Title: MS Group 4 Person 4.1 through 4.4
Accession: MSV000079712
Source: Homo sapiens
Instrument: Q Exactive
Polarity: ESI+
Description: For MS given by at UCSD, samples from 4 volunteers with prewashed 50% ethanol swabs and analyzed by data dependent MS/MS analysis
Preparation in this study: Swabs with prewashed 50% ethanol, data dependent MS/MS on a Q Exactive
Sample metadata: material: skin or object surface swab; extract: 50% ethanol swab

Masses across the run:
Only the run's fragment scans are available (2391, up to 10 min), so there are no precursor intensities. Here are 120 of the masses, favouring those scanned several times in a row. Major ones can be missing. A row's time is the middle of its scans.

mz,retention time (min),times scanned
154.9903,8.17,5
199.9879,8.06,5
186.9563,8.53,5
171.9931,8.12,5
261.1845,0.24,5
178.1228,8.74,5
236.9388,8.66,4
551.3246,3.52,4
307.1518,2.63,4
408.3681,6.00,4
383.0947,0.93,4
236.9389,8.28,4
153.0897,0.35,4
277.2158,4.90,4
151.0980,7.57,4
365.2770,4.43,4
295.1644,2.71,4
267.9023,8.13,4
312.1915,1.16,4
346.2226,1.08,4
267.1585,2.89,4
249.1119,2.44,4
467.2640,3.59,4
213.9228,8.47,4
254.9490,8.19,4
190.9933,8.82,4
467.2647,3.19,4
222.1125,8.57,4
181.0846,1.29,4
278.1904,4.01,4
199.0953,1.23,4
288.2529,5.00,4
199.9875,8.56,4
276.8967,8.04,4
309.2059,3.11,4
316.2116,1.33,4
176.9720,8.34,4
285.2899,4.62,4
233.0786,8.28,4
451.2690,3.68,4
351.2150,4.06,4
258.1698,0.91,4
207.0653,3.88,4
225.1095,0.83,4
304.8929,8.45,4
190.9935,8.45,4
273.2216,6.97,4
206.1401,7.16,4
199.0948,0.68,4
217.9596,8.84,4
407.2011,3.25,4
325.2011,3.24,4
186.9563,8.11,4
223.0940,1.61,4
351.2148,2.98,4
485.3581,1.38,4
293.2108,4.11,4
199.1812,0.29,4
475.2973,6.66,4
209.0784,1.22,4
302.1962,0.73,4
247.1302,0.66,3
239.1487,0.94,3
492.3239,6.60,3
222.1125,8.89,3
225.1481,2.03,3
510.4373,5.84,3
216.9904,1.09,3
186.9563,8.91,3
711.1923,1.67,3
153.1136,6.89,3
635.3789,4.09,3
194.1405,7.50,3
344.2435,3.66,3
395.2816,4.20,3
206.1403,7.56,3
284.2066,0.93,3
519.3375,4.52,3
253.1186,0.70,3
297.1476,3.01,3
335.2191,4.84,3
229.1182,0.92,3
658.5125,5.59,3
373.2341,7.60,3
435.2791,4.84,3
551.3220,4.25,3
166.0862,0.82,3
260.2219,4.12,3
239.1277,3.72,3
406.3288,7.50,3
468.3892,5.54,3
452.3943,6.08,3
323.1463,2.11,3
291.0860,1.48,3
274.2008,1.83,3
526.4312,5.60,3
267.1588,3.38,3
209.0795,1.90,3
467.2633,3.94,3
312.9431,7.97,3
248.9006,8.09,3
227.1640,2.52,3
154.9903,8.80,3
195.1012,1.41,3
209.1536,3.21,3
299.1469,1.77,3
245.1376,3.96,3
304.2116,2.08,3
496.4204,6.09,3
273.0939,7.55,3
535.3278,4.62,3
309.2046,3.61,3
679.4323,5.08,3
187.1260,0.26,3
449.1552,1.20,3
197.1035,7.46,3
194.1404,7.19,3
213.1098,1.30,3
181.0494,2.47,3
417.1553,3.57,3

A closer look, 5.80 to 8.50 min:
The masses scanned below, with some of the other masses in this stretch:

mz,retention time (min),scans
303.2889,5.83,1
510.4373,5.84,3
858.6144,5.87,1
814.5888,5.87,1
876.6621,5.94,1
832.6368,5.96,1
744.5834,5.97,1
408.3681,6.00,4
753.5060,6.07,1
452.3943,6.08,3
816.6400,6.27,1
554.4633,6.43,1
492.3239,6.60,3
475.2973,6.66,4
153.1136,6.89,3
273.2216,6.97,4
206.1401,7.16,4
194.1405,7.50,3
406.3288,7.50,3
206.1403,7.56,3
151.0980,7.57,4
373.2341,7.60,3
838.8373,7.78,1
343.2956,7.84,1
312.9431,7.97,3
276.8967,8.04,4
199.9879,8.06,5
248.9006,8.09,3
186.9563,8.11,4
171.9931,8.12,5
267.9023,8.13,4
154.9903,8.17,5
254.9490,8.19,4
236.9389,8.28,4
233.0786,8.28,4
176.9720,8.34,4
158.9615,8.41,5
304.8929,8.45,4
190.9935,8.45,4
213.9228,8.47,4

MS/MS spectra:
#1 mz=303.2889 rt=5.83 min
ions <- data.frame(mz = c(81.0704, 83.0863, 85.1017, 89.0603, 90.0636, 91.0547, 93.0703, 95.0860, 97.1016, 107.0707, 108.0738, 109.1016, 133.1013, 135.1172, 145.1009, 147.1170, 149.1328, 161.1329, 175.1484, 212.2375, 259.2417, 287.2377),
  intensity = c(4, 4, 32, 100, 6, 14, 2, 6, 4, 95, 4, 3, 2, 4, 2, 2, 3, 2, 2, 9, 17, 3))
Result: C18H39O3+; most likely C18H38O3 as [M+H]+. No structure assigned.
Fragment ions:
- 81.0704 C6H9+
- 83.0863 C6H11+
- 85.1017 C6H13+
- 95.0860 C7H11+
- 107.0707 C4H11O3+
Ranked candidates for C18H38O3 [M+H]+:
- 2-(2-tetradecoxyethoxy)ethanol, CCCCCCCCCCCCCCOCCOCCO, p=52%
- none of these, p=48%

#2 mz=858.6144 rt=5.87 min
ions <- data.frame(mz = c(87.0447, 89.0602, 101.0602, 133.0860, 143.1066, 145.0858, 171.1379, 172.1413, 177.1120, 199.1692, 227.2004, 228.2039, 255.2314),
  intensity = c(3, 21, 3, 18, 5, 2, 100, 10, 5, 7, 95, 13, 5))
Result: C43H88NO15+; most likely C43H84O15 as [M+NH4]+. No structure assigned.
Fragment ions:
- 89.0602 C4H9O2+
- 133.0860 C6H13O3+
- 143.1066 C8H15O2+
- 171.1379 C10H19O2+
- 177.1120 C8H17O4+
- 199.1692 C12H23O2+
- 227.2004 C14H27O2+
- 255.2314 C16H31O2+

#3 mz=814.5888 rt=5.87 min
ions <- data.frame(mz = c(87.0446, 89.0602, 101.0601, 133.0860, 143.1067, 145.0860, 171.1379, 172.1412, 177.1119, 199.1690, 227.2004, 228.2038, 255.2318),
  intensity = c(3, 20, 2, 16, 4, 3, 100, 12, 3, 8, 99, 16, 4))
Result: C41H84NO14+; most likely C41H80O14 as [M+NH4]+. No structure assigned.
Fragment ions:
- 89.0602 C4H9O2+
- 133.0860 C6H13O3+
- 171.1379 C10H19O2+
- 199.1690 C12H23O2+
- 227.2004 C14H27O2+
- 255.2318 C16H31O2+

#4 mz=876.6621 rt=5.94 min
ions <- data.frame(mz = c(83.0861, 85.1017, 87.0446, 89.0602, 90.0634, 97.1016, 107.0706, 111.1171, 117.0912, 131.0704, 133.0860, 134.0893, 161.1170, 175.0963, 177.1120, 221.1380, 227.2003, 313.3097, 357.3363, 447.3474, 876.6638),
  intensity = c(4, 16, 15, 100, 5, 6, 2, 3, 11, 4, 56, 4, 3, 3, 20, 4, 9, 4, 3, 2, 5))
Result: C44H94NO15+; most likely C44H90O15 as [M+NH4]+. No structure assigned. Class: Organooxygen compounds.
Fragment ions:
- 83.0861 C6H11+
- 85.1017 C6H13+
- 87.0446 C4H7O2+
- 89.0602 C4H9O2+
- 97.1016 C7H13+
- 117.0912 C6H13O2+
- 131.0704 C6H11O3+
- 133.0860 C6H13O3+
- 177.1120 C8H17O4+
- 227.2003 C14H27O2+
- 313.3097 C20H41O2+
- 876.6638 C44H94NO15+ (precursor)
Ranked candidates for C44H90O15 [M+NH4]+:
- CCCCCCCCCCCCCCCCOCCOCCOCCOCCOCCOCCOCCOCCOCCOCCOCCOCCOCCOCCO, p=43%
- none of these, p=57%

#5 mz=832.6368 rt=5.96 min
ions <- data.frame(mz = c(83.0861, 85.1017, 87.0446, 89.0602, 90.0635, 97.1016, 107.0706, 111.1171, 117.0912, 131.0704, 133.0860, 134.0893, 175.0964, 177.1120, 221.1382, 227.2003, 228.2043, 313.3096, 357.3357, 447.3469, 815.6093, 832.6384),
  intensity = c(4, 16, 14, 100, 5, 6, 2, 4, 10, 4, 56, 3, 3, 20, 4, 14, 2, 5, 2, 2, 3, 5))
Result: C42H90NO14+; most likely C42H86O14 as [M+NH4]+. No structure assigned.
Fragment ions:
- 83.0861 C6H11+
- 85.1017 C6H13+
- 87.0446 C4H7O2+
- 89.0602 C4H9O2+
- 97.1016 C7H13+
- 117.0912 C6H13O2+
- 133.0860 C6H13O3+
- 177.1120 C8H17O4+
- 227.2003 C14H27O2+
- 313.3096 C20H41O2+
- 832.6384 C42H90NO14+ (precursor)

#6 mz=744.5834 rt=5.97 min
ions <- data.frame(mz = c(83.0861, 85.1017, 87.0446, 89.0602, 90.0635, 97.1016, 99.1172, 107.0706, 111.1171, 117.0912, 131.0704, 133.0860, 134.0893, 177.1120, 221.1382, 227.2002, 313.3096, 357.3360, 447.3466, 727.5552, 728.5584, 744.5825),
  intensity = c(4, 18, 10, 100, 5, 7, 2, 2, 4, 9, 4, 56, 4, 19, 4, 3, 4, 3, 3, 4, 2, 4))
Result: C38H82NO12+; most likely C38H78O12 as [M+NH4]+. No structure assigned. Class: Organooxygen compounds.
Fragment ions:
- 83.0861 C6H11+
- 85.1017 C6H13+
- 87.0446 C4H7O2+
- 89.0602 C4H9O2+
- 97.1016 C7H13+
- 117.0912 C6H13O2+
- 133.0860 C6H13O3+
- 177.1120 C8H17O4+
- 313.3096 C20H41O2+
- 744.5825 C38H82NO12+ (precursor)
Ranked candidates for C38H78O12 [M+NH4]+:
- CCCCCCCCCCCCCCCCOCCOCCOCCOCCOCCOCCOCCOCCOCCOCCOCCO, p=44%
- none of these, p=56%

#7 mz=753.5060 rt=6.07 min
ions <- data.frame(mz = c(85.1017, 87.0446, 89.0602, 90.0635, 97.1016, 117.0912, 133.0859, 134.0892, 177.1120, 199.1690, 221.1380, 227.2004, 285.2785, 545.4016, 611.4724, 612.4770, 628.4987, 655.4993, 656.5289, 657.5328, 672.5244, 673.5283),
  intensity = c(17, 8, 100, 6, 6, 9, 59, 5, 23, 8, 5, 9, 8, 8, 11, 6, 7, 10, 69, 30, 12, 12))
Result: Low-mass fragments fit 133.0859 C6H13O3+, 117.0912 C6H13O2+, 97.1016 C7H13+, 89.0602 C4H9O2+, 87.0446 C4H7O2+, 85.1017 C6H13+. No confident formula. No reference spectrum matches.

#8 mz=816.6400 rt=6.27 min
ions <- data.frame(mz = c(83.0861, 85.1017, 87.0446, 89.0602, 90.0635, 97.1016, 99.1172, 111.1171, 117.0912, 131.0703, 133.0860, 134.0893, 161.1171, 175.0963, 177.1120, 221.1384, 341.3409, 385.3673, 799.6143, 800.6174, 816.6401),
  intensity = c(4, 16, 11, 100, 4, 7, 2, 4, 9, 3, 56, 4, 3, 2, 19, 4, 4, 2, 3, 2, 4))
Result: C42H90NO13+; most likely C42H86O13 as [M+NH4]+. No structure assigned. Class: Organooxygen compounds.
Fragment ions:
- 83.0861 C6H11+
- 85.1017 C6H13+
- 87.0446 C4H7O2+
- 89.0602 C4H9O2+
- 97.1016 C7H13+
- 111.1171 C8H15+
- 117.0912 C6H13O2+
- 133.0860 C6H13O3+
- 177.1120 C8H17O4+
- 341.3409 C22H45O2+
- 816.6401 C42H90NO13+ (precursor)

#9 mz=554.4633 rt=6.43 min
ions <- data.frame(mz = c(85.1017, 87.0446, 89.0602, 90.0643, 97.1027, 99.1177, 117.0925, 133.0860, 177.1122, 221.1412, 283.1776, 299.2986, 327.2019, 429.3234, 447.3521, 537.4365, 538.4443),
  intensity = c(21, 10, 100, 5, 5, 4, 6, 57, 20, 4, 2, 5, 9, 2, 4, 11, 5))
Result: C29H64NO8+; most likely C29H60O8 as [M+NH4]+. No structure assigned. Class: Organooxygen compounds.
Fragment ions:
- 85.1017 C6H13+
- 87.0446 C4H7O2+
- 327.2019 C14H31O8+
- 537.4365 C29H61O8+ (NH3 lost)
Ranked candidates for C29H60O8 [M+NH4]+:
- CCCCCCCCCCCCCCCOCCOCCOCCOCCOCCOCCOCCO, p=48%
- none of these, p=52%

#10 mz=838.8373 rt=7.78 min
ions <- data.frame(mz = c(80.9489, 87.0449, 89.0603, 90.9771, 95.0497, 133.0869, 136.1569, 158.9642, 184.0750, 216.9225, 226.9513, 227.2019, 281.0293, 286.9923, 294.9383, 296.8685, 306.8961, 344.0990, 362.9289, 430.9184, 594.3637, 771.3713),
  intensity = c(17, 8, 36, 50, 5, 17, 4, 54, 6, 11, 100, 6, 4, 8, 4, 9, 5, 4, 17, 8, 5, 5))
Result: Low-mass fragments fit 95.0497 C6H7O+, 89.0603 C4H9O2+. No confident formula. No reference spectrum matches.

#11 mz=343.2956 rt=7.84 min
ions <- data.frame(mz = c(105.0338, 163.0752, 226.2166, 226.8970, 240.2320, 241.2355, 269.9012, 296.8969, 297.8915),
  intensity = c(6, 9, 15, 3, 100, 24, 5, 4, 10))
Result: The ion is C19H39N2O3+. Class: Carboxylic acids and derivatives. This scan alone may not settle the call.
Fragment ions:
- 105.0338 C7H5O+
- 163.0752 C10H11O2+
- 226.2166 C14H28NO+
- 240.2320 C15H30NO+

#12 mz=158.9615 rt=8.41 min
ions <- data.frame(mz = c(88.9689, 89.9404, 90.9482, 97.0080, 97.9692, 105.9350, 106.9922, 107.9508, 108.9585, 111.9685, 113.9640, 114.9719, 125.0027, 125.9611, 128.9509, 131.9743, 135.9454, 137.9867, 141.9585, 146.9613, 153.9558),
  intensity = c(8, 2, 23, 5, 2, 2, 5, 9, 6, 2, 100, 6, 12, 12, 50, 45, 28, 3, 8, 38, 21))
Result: Likely salt cluster ion.

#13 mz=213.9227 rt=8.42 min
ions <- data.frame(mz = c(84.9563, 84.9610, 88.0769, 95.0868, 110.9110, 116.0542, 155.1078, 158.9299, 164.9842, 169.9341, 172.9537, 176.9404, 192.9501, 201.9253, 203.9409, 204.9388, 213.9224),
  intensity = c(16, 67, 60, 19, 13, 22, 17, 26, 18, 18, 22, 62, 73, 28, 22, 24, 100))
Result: Likely inorganic or metal-containing ion.

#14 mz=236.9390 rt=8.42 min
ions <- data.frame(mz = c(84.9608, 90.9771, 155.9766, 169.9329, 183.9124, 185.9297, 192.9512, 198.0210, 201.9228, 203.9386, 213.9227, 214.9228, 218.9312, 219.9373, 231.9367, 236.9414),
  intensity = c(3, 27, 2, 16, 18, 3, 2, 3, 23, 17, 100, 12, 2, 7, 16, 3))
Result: Likely inorganic or metal-containing ion.

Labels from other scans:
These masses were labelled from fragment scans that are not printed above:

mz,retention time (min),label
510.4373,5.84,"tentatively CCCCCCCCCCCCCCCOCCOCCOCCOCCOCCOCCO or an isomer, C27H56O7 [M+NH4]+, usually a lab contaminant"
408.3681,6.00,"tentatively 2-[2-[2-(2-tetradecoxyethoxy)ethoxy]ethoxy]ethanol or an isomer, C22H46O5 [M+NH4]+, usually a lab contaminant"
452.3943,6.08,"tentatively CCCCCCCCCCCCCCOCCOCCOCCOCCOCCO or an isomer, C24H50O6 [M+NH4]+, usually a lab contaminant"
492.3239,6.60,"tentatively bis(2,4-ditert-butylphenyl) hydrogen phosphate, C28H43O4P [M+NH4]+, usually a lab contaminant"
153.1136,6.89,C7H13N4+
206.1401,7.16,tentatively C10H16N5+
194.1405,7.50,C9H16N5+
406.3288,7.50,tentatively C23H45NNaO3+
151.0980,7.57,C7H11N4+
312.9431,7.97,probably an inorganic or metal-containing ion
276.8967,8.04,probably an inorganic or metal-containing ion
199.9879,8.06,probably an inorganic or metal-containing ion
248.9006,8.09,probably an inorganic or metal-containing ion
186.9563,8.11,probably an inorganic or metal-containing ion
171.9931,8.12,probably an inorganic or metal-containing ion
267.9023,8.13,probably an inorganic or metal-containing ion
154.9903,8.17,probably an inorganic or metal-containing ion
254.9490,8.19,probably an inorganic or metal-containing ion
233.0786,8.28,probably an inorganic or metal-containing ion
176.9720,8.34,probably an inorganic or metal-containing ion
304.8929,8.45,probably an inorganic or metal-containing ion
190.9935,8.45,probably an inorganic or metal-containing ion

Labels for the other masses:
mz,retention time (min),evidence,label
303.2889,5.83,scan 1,probably C18H38O3 [M+H]+
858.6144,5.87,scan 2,probably C43H84O15 [M+NH4]+
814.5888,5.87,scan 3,probably C41H80O14 [M+NH4]+
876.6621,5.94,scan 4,"probably C44H90O15 [M+NH4]+, in a PEG-type series, so probably a contaminant"
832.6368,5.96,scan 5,"probably C42H86O14 [M+NH4]+, in a PEG-type series, so probably a contaminant"
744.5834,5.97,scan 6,"probably C38H78O12 [M+NH4]+, in a PEG-type series, so probably a contaminant"
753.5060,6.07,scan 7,unassigned
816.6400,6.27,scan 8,"probably C42H86O13 [M+NH4]+, in a PEG-type series, so probably a contaminant"
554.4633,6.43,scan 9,probably C29H60O8 [M+NH4]+
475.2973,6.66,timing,"probably [M+H]+ of the molecule that gives 492.3239 (C28H43O4P), usually a lab contaminant"
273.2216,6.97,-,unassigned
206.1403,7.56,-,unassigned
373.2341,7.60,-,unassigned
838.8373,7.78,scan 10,unassigned
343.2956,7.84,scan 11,probably C19H39N2O3+
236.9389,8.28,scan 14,probably an inorganic or metal-containing ion
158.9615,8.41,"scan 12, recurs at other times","probably a salt cluster ion (perhaps background, or a peak's tail)"
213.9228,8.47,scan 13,probably an inorganic or metal-containing ion

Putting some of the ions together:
- At 6.60 min, 2 masses probably come from one molecule, tentatively bis(2,4-ditert-butylphenyl) hydrogen phosphate (C28H43O4P), usually a lab contaminant: 492.3239 [M+NH4]+ and 475.2973 [M+H]+.